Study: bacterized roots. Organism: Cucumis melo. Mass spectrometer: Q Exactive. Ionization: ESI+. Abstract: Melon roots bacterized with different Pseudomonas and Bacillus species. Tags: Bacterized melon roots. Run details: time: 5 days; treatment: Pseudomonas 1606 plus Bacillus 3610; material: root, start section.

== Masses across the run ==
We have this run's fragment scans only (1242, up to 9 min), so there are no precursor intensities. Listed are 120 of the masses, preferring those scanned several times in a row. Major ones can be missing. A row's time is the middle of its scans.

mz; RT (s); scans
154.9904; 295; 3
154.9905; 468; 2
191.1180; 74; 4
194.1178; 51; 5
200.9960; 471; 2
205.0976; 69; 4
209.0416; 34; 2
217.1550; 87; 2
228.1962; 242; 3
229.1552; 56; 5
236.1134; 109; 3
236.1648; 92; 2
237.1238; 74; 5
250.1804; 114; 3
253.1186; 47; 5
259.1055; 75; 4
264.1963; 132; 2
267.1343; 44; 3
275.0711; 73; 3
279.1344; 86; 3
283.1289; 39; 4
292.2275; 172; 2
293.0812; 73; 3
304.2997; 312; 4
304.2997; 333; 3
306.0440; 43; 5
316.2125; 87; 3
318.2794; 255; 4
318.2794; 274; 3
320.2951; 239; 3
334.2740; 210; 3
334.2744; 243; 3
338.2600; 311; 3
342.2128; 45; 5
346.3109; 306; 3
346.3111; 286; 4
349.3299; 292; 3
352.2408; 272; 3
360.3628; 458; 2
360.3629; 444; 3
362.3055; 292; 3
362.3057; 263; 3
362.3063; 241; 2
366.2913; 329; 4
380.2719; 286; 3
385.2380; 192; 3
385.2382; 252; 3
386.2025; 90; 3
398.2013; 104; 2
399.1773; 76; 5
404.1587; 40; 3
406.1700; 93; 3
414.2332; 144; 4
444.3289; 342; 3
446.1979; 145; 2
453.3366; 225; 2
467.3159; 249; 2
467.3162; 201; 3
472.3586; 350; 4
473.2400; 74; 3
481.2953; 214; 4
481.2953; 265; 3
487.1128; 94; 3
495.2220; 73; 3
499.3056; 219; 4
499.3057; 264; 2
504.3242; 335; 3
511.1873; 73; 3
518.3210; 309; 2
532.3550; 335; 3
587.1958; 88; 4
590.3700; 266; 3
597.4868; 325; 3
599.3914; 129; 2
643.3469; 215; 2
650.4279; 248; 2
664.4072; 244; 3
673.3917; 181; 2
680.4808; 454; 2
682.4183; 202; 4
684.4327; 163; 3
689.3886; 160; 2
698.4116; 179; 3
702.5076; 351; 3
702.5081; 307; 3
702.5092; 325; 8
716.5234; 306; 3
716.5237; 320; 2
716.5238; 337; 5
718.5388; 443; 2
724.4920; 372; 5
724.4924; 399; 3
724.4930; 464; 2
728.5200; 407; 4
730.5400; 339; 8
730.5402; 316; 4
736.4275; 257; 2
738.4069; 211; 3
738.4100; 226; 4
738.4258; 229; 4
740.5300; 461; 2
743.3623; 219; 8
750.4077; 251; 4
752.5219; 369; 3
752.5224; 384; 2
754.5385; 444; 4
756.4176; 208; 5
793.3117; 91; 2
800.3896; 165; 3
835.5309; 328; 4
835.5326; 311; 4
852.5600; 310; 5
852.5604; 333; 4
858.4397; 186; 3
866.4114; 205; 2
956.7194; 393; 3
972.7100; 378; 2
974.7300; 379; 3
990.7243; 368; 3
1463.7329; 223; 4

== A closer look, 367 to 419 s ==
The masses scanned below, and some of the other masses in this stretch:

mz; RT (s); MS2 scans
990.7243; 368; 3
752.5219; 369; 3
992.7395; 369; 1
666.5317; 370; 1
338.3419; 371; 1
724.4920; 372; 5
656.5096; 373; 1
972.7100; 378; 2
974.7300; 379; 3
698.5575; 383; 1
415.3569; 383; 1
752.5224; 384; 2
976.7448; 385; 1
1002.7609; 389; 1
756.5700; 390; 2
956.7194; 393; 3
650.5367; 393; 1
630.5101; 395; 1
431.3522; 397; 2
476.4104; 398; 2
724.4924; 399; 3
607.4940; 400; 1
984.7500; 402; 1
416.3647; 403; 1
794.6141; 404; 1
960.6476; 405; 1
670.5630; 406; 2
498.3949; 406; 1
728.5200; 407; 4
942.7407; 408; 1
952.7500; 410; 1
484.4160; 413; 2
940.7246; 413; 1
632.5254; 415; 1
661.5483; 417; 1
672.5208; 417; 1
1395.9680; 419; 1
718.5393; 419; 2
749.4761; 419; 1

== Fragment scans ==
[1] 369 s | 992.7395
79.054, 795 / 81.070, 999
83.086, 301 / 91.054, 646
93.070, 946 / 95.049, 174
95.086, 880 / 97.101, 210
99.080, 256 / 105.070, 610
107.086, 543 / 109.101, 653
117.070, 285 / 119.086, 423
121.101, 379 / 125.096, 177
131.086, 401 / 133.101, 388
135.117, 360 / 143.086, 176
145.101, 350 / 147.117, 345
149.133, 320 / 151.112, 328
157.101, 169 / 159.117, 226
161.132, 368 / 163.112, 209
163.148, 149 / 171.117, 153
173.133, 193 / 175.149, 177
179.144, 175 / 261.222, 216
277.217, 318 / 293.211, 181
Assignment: Ion C57H102NO12+, likely [M+NH4]+ of C57H98O12; structure open. Estimated probability 0.86. Likely class: Glycerolipids.
Fragment ions: 79.054 = C6H7+; 81.070 = C6H9+; 83.086 = C6H11+; 91.054 = C7H7+; 93.070 = C7H9+; 95.049 = C6H7O+; 95.086 = C7H11+; 97.101 = C7H13+; 99.080 = C6H11O+; 105.070 = C8H9+; 107.086 = C8H11+; 109.101 = C8H13+; 117.070 = C9H9+; 119.086 = C9H11+; 125.096 = C8H13O+; 131.086 = C10H11+; 133.101 = C10H13+; 135.117 = C10H15+; 143.086 = C11H11+; 145.101 = C11H13+; 147.117 = C11H15+; 149.133 = C11H17+; 151.112 = C10H15O+; 157.101 = C12H13+; 159.117 = C12H15+; 161.132 = C12H17+; 163.112 = C11H15O+; 163.148 = C12H19+; 171.117 = C13H15+; 173.133 = C13H17+; 175.149 = C13H19+; 179.144 = C12H19O+; 261.222 = C18H29O+; 277.217 = C18H29O2+; 293.211 = C18H29O3+

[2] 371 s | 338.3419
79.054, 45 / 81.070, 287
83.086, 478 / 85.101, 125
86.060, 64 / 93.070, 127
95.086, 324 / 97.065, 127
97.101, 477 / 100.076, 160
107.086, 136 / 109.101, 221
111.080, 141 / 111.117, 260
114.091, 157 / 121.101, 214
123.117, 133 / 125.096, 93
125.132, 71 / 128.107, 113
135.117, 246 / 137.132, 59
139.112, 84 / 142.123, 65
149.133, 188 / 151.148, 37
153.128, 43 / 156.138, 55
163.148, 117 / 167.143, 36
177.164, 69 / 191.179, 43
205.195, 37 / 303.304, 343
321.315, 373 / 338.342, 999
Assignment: Ion C22H44NO+, likely [M+H]+ of C22H43NO; structure open. Estimated probability 0.97. Likely class: Fatty Acyls.
Fragment ions: 79.054 = C6H7+; 81.070 = C6H9+; 83.086 = C6H11+; 85.101 = C6H13+; 86.060 = C4H8NO+; 93.070 = C7H9+; 95.086 = C7H11+; 97.065 = C6H9O+; 97.101 = C7H13+; 100.076 = C5H10NO+; 107.086 = C8H11+; 109.101 = C8H13+; 111.080 = C7H11O+; 111.117 = C8H15+; 114.091 = C6H12NO+; 123.117 = C9H15+; 125.096 = C8H13O+; 125.132 = C9H17+; 128.107 = C7H14NO+; 135.117 = C10H15+; 137.132 = C10H17+; 139.112 = C9H15O+ (loss of C13H29N); 142.123 = C8H16NO+ (loss of C14H28); 149.133 = C11H17+; 151.148 = C11H19+ (loss of C11H25NO); 153.128 = C10H17O+ (loss of C12H27N); 156.138 = C9H18NO+ (loss of C13H26); 163.148 = C12H19+; 167.143 = C11H19O+ (loss of C11H25N); 177.164 = C13H21+; 303.304 = C22H39+ (loss of H2O + NH3); 321.315 = C22H41O+ (loss of NH3); 338.342 = C22H44NO+ precursor

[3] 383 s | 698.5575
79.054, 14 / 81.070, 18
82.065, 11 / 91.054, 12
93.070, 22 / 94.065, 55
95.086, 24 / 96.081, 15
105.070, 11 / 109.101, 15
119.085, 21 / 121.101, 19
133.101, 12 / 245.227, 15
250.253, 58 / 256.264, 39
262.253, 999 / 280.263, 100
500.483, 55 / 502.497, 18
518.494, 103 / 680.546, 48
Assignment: Ion C40H76NO8+, likely [M+H]+ of C40H75NO8; structure open. Estimated probability 0.99. Likely class: Sphingolipids.
Fragment ions: 94.065 = C6H8N+; 250.253 = C17H32N+; 262.253 = C18H32N+; 280.263 = C18H34NO+; 500.483 = C34H62NO+ (loss of C6H14O7); 518.494 = C34H64NO2+ (loss of C6H12O6); 680.546 = C40H74NO7+ (loss of H2O)

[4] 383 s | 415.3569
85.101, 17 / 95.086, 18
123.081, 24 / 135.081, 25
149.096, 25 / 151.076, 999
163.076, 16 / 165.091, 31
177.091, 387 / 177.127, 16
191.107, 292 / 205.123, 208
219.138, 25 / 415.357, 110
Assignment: Tentative composition C28H47O2+. Estimated probability 0.87. Likely class: Prenol lipids.
Fragment ions: 151.076 = C9H11O2+; 177.091 = C11H13O2+; 191.107 = C12H15O2+; 205.123 = C13H17O2+; 415.357 = C28H47O2+ precursor

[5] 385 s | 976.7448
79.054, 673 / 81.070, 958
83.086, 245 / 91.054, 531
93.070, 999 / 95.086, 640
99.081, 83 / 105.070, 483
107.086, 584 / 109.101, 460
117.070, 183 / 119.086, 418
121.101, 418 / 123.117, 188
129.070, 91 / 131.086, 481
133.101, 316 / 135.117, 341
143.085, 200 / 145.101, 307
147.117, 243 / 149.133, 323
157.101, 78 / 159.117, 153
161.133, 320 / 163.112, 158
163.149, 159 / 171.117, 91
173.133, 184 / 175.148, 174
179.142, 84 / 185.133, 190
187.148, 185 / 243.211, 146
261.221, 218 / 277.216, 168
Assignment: Ion C64H98NO6+; neutral C64H94O6, RDBE 18; structure open.
Fragment ions: 79.054 = C6H7+; 81.070 = C6H9+; 83.086 = C6H11+; 91.054 = C7H7+; 93.070 = C7H9+; 95.086 = C7H11+; 99.081 = C6H11O+; 105.070 = C8H9+; 107.086 = C8H11+; 109.101 = C8H13+; 117.070 = C9H9+; 119.086 = C9H11+; 123.117 = C9H15+; 129.070 = C10H9+; 131.086 = C10H11+; 133.101 = C10H13+; 135.117 = C10H15+; 143.085 = C11H11+; 145.101 = C11H13+; 147.117 = C11H15+; 149.133 = C11H17+; 157.101 = C12H13+; 159.117 = C12H15+; 161.133 = C12H17+; 163.112 = C11H15O+; 163.149 = C12H19+; 171.117 = C13H15+; 173.133 = C13H17+; 175.148 = C13H19+; 179.142 = C12H19O+; 185.133 = C14H17+; 187.148 = C14H19+; 243.211 = C18H27+; 261.221 = C18H29O+; 277.216 = C18H29O2+

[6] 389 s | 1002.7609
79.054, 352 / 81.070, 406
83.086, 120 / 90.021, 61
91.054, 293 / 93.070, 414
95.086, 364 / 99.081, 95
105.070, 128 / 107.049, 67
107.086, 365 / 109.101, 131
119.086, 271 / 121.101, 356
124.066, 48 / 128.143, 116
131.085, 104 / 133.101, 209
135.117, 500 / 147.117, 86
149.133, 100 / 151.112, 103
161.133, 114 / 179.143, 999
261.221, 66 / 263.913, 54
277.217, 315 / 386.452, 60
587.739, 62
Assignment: Low-mass fragments fit 161.133 C12H17+, 151.112 C10H15O+, 149.133 C11H17+, 147.117 C11H15+, 135.117 C10H15+, 133.101 C10H13+, 131.085 C10H11+, 128.143 C8H18N+, 119.086 C9H11+, 109.101 C8H13+, 107.086 C8H11+, 107.049 C7H7O+, 105.070 C8H9+, 99.081 C6H11O+, 95.086 C7H11+, 93.070 C7H9+, 91.054 C7H7+, 83.086 C6H11+, 81.070 C6H9+, 79.054 C6H7+.

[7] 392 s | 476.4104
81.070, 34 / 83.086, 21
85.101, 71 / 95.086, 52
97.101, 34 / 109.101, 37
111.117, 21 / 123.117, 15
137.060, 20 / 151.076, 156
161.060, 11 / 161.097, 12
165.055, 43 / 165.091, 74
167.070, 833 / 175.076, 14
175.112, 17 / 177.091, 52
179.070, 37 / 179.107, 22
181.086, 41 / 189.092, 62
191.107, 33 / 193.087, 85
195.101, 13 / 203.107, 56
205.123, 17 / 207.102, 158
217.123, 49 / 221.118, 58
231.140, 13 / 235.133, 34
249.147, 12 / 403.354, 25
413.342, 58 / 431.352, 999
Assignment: Ion C30H54NO3+; neutral C30H53NO3, RDBE 5; structure open.
Fragment ions: 85.101 = C6H13+; 95.086 = C7H11+; 151.076 = C9H11O2+; 165.055 = C9H9O3+; 165.091 = C10H13O2+; 167.070 = C9H11O3+; 177.091 = C11H13O2+; 181.086 = C10H13O3+; 189.092 = C12H13O2+; 193.087 = C11H13O3+; 203.107 = C13H15O2+; 207.102 = C12H15O3+; 217.123 = C14H17O2+; 221.118 = C13H17O3+; 413.342 = C28H45O2+; 431.352 = C28H47O3+ (loss of C2H7N)

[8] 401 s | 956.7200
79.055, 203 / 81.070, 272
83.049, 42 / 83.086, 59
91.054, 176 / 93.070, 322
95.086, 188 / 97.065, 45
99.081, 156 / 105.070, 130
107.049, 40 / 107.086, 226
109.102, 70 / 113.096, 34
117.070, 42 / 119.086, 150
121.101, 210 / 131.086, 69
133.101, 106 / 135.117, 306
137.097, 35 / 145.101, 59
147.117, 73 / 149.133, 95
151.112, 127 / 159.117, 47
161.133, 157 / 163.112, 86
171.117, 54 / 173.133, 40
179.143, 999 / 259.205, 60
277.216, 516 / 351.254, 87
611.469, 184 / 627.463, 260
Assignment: Low-mass fragments fit 171.117 C13H15+, 163.112 C11H15O+, 161.133 C12H17+, 151.112 C10H15O+, 149.133 C11H17+, 147.117 C11H15+, 145.101 C11H13+, 135.117 C10H15+, 133.101 C10H13+, 131.086 C10H11+, 119.086 C9H11+, 109.102 C8H13+, 107.086 C8H11+, 105.070 C8H9+, 99.081 C6H11O+, 95.086 C7H11+, 93.070 C7H9+, 91.054 C7H7+, 83.086 C6H11+, 81.070 C6H9+, 79.055 C6H7+.

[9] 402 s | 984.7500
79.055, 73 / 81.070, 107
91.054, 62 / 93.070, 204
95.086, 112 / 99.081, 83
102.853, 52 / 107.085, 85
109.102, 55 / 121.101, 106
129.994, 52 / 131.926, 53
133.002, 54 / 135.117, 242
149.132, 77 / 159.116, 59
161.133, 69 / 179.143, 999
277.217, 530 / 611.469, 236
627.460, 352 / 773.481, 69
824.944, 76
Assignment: Low-mass fragments fit 161.133 C12H17+, 159.116 C12H15+, 149.132 C11H17+, 135.117 C10H15+, 109.102 C8H13+, 107.085 C8H11+, 99.081 C6H11O+, 95.086 C7H11+, 93.070 C7H9+, 91.054 C7H7+, 81.070 C6H9+, 79.055 C6H7+.

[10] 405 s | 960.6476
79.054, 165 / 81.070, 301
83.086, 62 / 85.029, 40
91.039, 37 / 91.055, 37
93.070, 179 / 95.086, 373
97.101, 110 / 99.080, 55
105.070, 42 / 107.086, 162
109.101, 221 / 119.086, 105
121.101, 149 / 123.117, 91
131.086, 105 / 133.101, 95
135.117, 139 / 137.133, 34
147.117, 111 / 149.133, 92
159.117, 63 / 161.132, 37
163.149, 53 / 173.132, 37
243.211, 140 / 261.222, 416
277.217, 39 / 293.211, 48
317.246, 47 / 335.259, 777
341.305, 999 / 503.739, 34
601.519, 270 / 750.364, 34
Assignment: Low-mass fragments fit 163.149 C12H19+, 159.117 C12H15+, 149.133 C11H17+, 147.117 C11H15+, 135.117 C10H15+, 133.101 C10H13+, 131.086 C10H11+, 123.117 C9H15+, 119.086 C9H11+, 109.101 C8H13+, 107.086 C8H11+, 99.080 C6H11O+, 97.101 C7H13+, 95.086 C7H11+, 93.070 C7H9+, 83.086 C6H11+, 81.070 C6H9+, 79.054 C6H7+.

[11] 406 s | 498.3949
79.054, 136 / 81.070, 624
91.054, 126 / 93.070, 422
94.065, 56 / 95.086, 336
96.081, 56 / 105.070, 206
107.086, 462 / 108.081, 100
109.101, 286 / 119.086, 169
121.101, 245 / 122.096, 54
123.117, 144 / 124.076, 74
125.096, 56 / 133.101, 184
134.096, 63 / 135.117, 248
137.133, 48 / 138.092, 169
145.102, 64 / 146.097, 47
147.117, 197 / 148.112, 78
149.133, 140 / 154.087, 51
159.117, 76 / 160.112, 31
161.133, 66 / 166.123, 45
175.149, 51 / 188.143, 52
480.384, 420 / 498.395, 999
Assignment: Composition C32H52NO3+; not identified further. Estimated probability 0.99.
Fragment ions: 79.054 = C6H7+; 81.070 = C6H9+; 91.054 = C7H7+; 93.070 = C7H9+; 94.065 = C6H8N+; 95.086 = C7H11+; 96.081 = C6H10N+; 105.070 = C8H9+; 107.086 = C8H11+; 108.081 = C7H10N+; 109.101 = C8H13+; 119.086 = C9H11+; 122.096 = C8H12N+; 123.117 = C9H15+; 124.076 = C7H10NO+; 125.096 = C8H13O+; 133.101 = C10H13+; 134.096 = C9H12N+; 135.117 = C10H15+; 137.133 = C10H17+; 138.092 = C8H12NO+; 145.102 = C11H13+; 146.097 = C10H12N+; 147.117 = C11H15+; 148.112 = C10H14N+; 149.133 = C11H17+; 154.087 = C8H12NO2+; 159.117 = C12H15+; 160.112 = C11H14N+; 161.133 = C12H17+; 166.123 = C10H16NO+; 175.149 = C13H19+; 188.143 = C13H18N+; 480.384 = C32H50NO2+ (loss of H2O); 498.395 = C32H52NO3+ precursor

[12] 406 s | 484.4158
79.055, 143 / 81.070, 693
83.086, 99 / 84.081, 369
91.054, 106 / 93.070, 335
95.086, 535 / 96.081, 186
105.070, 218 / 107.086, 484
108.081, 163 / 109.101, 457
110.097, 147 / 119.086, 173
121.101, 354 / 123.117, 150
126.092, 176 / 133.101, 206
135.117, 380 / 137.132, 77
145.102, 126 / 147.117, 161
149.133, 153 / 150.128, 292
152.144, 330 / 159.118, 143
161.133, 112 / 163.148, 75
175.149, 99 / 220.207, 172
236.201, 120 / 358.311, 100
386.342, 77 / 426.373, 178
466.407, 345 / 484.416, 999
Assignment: Composition C32H54NO2+; not identified further. Estimated probability 1.00.
Fragment ions: 79.055 = C6H7+; 81.070 = C6H9+; 83.086 = C6H11+; 84.081 = C5H10N+; 91.054 = C7H7+; 93.070 = C7H9+; 95.086 = C7H11+; 96.081 = C6H10N+; 105.070 = C8H9+; 107.086 = C8H11+; 108.081 = C7H10N+; 109.101 = C8H13+; 110.097 = C7H12N+; 119.086 = C9H11+; 123.117 = C9H15+; 126.092 = C7H12NO+; 133.101 = C10H13+; 135.117 = C10H15+; 137.132 = C10H17+; 145.102 = C11H13+; 147.117 = C11H15+; 149.133 = C11H17+; 150.128 = C10H16N+; 152.144 = C10H18N+; 159.118 = C12H15+; 161.133 = C12H17+; 163.148 = C12H19+; 175.149 = C13H19+; 220.207 = C15H26N+; 236.201 = C15H26NO+; 358.311 = C24H40NO+ (loss of C8H14O); 386.342 = C26H44NO+ (loss of C6H10O); 426.373 = C29H48NO+ (loss of C3H6O); 484.416 = C32H54NO2+ precursor

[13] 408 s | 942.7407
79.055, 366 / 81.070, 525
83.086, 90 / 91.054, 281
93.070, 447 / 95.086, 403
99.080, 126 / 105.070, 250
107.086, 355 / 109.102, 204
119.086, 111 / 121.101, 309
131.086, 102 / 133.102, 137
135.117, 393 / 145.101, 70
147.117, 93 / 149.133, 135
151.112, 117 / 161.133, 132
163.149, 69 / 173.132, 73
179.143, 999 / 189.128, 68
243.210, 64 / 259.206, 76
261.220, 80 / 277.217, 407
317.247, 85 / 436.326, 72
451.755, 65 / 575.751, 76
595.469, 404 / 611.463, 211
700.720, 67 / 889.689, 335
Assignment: Low-mass fragments fit 173.132 C13H17+, 163.149 C12H19+, 161.133 C12H17+, 151.112 C10H15O+, 149.133 C11H17+, 147.117 C11H15+, 145.101 C11H13+, 135.117 C10H15+, 133.102 C10H13+, 131.086 C10H11+, 119.086 C9H11+, 109.102 C8H13+, 107.086 C8H11+, 105.070 C8H9+, 99.080 C6H11O+, 95.086 C7H11+, 93.070 C7H9+, 91.054 C7H7+, 83.086 C6H11+, 81.070 C6H9+, 79.055 C6H7+.

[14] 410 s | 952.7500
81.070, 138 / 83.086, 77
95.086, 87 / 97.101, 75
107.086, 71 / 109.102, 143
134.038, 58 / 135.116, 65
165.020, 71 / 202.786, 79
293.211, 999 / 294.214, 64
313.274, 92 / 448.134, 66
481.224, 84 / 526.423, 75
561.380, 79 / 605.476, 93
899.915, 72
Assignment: Low-mass fragments fit 135.116 C10H15+, 109.102 C8H13+, 107.086 C8H11+, 97.101 C7H13+, 95.086 C7H11+, 83.086 C6H11+, 81.070 C6H9+.

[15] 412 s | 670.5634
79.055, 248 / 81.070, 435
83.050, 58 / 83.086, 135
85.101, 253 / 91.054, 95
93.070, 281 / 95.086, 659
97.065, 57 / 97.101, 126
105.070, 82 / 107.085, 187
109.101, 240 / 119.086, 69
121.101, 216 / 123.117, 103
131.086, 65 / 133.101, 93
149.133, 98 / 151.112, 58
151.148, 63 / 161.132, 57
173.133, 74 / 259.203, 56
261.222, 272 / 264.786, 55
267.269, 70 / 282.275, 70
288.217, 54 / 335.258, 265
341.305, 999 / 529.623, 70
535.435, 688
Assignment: Tentative composition C39H76NO7+.
Fragment ions: 79.055 = C6H7+; 81.070 = C6H9+; 83.050 = C5H7O+; 83.086 = C6H11+; 85.101 = C6H13+; 91.054 = C7H7+; 93.070 = C7H9+; 95.086 = C7H11+; 97.065 = C6H9O+; 97.101 = C7H13+; 105.070 = C8H9+; 107.085 = C8H11+; 109.101 = C8H13+; 119.086 = C9H11+; 123.117 = C9H15+; 131.086 = C10H11+; 133.101 = C10H13+; 149.133 = C11H17+; 151.112 = C10H15O+; 151.148 = C11H19+; 161.132 = C12H17+; 173.133 = C13H17+; 261.222 = C18H29O+; 267.269 = C18H35O+; 288.217 = C15H30NO4+; 335.258 = C21H35O3+; 341.305 = C21H41O3+

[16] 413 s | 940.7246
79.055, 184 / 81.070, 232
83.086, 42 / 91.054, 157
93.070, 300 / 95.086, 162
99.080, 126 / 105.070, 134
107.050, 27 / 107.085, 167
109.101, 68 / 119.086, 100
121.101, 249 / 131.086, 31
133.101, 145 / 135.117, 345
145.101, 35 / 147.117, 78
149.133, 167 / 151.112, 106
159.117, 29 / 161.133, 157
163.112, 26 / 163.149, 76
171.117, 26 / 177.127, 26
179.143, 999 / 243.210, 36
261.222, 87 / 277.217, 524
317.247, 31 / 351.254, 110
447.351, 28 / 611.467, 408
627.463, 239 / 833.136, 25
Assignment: Low-mass fragments fit 163.149 C12H19+, 161.133 C12H17+, 151.112 C10H15O+, 149.133 C11H17+, 147.117 C11H15+, 135.117 C10H15+, 133.101 C10H13+, 119.086 C9H11+, 109.101 C8H13+, 107.085 C8H11+, 105.070 C8H9+, 99.080 C6H11O+, 95.086 C7H11+, 93.070 C7H9+, 91.054 C7H7+, 81.070 C6H9+, 79.055 C6H7+.

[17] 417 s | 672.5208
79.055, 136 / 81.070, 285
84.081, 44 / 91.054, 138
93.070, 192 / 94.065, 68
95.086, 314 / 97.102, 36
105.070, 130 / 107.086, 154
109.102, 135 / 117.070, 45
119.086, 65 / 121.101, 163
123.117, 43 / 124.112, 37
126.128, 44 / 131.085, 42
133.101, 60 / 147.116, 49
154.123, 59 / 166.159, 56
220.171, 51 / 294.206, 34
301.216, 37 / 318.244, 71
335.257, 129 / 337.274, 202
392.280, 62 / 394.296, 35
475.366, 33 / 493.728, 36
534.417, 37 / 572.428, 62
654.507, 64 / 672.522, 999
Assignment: Tentative composition C41H70NO6+. Estimated probability 0.55.
Fragment ions: 79.055 = C6H7+; 81.070 = C6H9+; 84.081 = C5H10N+; 91.054 = C7H7+; 93.070 = C7H9+; 94.065 = C6H8N+; 95.086 = C7H11+; 97.102 = C7H13+; 105.070 = C8H9+; 107.086 = C8H11+; 109.102 = C8H13+; 117.070 = C9H9+; 119.086 = C9H11+; 123.117 = C9H15+; 124.112 = C8H14N+; 126.128 = C8H16N+; 131.085 = C10H11+; 133.101 = C10H13+; 147.116 = C11H15+; 154.123 = C9H16NO+; 166.159 = C11H20N+; 294.206 = C17H28NO3+; 301.216 = C20H29O2+; 318.244 = C20H32NO2+; 335.257 = C21H35O3+; 337.274 = C21H37O3+; 392.280 = C23H38NO4+; 394.296 = C23H40NO4+; 475.366 = C29H49NO4+•; 534.417 = C32H56NO5+ (loss of C9H14O); 654.507 = C41H68NO5+ (loss of H2O); 672.522 = C41H70NO6+ precursor

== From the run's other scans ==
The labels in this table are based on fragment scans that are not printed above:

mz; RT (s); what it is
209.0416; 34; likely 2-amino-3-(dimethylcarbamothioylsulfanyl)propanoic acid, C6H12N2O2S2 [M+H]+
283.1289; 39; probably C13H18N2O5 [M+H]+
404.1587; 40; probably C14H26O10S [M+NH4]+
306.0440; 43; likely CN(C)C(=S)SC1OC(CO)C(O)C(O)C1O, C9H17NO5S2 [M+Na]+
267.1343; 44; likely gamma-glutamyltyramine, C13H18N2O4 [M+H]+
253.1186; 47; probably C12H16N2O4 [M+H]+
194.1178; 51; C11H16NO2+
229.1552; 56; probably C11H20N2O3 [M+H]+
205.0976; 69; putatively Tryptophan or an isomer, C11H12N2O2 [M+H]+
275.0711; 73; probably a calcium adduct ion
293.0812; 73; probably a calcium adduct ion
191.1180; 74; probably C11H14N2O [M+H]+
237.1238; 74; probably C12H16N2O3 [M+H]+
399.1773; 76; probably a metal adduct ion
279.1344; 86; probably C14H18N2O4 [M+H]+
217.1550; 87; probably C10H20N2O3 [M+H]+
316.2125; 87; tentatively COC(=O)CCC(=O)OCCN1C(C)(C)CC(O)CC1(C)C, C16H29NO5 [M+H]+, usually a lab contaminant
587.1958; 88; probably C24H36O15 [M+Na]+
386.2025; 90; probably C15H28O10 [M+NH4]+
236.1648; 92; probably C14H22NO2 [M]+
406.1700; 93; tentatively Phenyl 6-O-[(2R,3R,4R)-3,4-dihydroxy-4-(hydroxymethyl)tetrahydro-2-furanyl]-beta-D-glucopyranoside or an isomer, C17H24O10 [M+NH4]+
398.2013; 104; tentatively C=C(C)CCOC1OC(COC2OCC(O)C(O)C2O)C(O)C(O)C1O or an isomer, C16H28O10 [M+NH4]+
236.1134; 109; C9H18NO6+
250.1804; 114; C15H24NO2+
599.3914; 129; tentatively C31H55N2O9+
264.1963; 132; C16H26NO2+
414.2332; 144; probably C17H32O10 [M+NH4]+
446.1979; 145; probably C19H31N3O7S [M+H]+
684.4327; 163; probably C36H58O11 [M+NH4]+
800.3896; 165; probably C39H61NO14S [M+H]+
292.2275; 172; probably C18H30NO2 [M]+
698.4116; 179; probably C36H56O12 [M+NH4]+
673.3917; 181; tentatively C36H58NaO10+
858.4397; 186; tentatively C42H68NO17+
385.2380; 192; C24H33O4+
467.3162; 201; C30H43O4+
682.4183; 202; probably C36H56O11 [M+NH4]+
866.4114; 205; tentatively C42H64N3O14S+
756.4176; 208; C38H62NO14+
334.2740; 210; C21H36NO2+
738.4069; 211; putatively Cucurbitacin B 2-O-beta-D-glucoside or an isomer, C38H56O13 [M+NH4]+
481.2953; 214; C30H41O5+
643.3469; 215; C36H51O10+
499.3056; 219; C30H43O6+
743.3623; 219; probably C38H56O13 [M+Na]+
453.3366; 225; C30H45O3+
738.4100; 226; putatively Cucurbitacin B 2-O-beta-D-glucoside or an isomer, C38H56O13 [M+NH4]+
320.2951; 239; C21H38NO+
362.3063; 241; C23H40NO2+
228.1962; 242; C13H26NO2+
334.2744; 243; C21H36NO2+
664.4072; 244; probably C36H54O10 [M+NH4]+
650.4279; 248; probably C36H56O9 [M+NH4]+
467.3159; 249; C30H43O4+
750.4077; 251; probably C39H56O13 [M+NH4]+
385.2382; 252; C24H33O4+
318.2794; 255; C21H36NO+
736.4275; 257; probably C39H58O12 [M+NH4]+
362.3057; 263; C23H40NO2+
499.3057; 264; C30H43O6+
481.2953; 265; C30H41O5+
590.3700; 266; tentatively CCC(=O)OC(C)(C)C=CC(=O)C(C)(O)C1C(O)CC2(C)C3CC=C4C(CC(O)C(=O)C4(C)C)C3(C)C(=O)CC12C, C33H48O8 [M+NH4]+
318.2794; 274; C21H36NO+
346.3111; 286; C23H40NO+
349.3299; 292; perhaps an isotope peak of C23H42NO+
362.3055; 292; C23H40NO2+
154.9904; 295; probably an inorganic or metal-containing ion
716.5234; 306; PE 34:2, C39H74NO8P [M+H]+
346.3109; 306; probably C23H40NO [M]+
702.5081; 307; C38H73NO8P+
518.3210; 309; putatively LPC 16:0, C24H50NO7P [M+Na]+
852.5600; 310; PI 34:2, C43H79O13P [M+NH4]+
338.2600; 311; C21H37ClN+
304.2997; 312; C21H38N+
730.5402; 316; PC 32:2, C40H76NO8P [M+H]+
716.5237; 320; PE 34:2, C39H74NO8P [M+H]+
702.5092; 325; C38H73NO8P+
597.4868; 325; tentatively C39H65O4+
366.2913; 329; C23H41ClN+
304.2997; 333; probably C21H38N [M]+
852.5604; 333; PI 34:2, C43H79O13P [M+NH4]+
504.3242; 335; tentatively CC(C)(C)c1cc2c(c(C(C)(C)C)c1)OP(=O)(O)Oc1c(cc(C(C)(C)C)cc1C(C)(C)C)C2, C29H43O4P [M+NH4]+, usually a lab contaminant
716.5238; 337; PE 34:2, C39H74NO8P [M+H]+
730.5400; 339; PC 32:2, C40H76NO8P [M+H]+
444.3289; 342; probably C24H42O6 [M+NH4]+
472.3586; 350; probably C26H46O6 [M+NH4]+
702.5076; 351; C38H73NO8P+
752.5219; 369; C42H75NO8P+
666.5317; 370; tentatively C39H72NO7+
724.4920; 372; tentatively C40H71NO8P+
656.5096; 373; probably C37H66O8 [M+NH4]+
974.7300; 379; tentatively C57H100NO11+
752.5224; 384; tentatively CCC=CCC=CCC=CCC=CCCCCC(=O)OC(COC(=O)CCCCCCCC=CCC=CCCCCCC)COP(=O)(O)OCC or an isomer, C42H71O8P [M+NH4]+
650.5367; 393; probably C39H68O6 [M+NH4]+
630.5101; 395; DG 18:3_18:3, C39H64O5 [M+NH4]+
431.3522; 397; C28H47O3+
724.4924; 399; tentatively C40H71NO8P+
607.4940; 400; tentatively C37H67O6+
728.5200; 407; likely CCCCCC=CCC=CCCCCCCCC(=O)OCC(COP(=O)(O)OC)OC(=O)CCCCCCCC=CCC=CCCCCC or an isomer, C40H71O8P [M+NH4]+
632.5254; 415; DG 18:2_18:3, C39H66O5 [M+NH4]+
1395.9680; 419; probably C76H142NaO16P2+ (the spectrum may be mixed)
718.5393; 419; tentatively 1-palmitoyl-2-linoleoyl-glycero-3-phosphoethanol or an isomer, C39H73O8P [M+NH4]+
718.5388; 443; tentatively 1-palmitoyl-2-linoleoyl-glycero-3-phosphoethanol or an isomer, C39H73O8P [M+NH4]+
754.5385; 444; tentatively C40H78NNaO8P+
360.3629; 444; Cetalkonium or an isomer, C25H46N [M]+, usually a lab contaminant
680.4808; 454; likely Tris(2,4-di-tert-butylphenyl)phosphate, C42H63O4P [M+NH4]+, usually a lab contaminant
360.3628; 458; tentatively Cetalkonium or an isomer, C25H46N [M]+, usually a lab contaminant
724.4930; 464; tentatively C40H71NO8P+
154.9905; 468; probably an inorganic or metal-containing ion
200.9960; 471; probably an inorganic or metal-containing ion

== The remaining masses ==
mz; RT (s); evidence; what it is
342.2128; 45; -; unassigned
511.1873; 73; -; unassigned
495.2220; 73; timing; probably [2M+Na]+ of the molecule that gives 237.1238 (C12H16N2O3)
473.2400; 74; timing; probably [2M+H]+ of the molecule that gives 237.1238 (C12H16N2O3)
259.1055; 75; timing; probably [M+Na]+ of the molecule that gives 237.1238 (C12H16N2O3)
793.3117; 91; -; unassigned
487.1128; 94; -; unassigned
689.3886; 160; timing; probably [M+Na]+ of the molecule that gives 684.4327 (C36H58O11)
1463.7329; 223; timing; probably [2M+Na]+ of the molecule that gives 743.3623 (C38H56O13)
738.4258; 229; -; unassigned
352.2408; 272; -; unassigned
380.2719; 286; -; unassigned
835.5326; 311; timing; probably [M+H]+ of the molecule that gives 852.5600 (PI 34:2)
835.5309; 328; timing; probably [M+H]+ of the molecule that gives 852.5604 (PI 34:2)
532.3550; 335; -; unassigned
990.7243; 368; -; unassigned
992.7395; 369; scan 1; probably C57H98O12 [M+NH4]+
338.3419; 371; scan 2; probably C22H43NO [M+H]+
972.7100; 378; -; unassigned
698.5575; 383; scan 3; probably C40H75NO8 [M+H]+
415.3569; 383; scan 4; tentatively C28H47O2+
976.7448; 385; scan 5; C64H98NO6+
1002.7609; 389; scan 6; unassigned
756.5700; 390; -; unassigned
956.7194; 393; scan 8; unassigned
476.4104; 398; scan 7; C30H54NO3+
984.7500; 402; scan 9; unassigned
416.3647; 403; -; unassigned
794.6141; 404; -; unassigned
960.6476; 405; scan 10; unassigned
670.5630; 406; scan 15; tentatively C39H76NO7+
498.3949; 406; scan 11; C32H52NO3+
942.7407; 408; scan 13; unassigned
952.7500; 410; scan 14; unassigned
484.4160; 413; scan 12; C32H54NO2+
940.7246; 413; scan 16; unassigned
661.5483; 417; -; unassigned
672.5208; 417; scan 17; tentatively C41H70NO6+
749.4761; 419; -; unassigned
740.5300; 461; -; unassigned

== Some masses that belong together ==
- At 74 s, 4 masses probably come from one molecule, C12H16N2O3: 237.1238 [M+H]+, 259.1055 [M+Na]+, 473.2400 [2M+H]+ and 495.2220 [2M+Na]+.
- At 163 s, 2 masses probably come from one molecule, C36H58O11: 684.4327 [M+NH4]+ and 689.3886 [M+Na]+.
- At 219 s, 2 masses probably come from one molecule, C38H56O13: 743.3623 [M+Na]+ and 1463.7329 [2M+Na]+.
- At 310 s, 2 masses probably come from one molecule, PI 34:2 (C43H79O13P): 852.5600 [M+NH4]+ and 835.5326 [M+H]+.
- At 333 s, 2 masses probably come from one molecule, PI 34:2 (C43H79O13P): 852.5604 [M+NH4]+ and 835.5309 [M+H]+.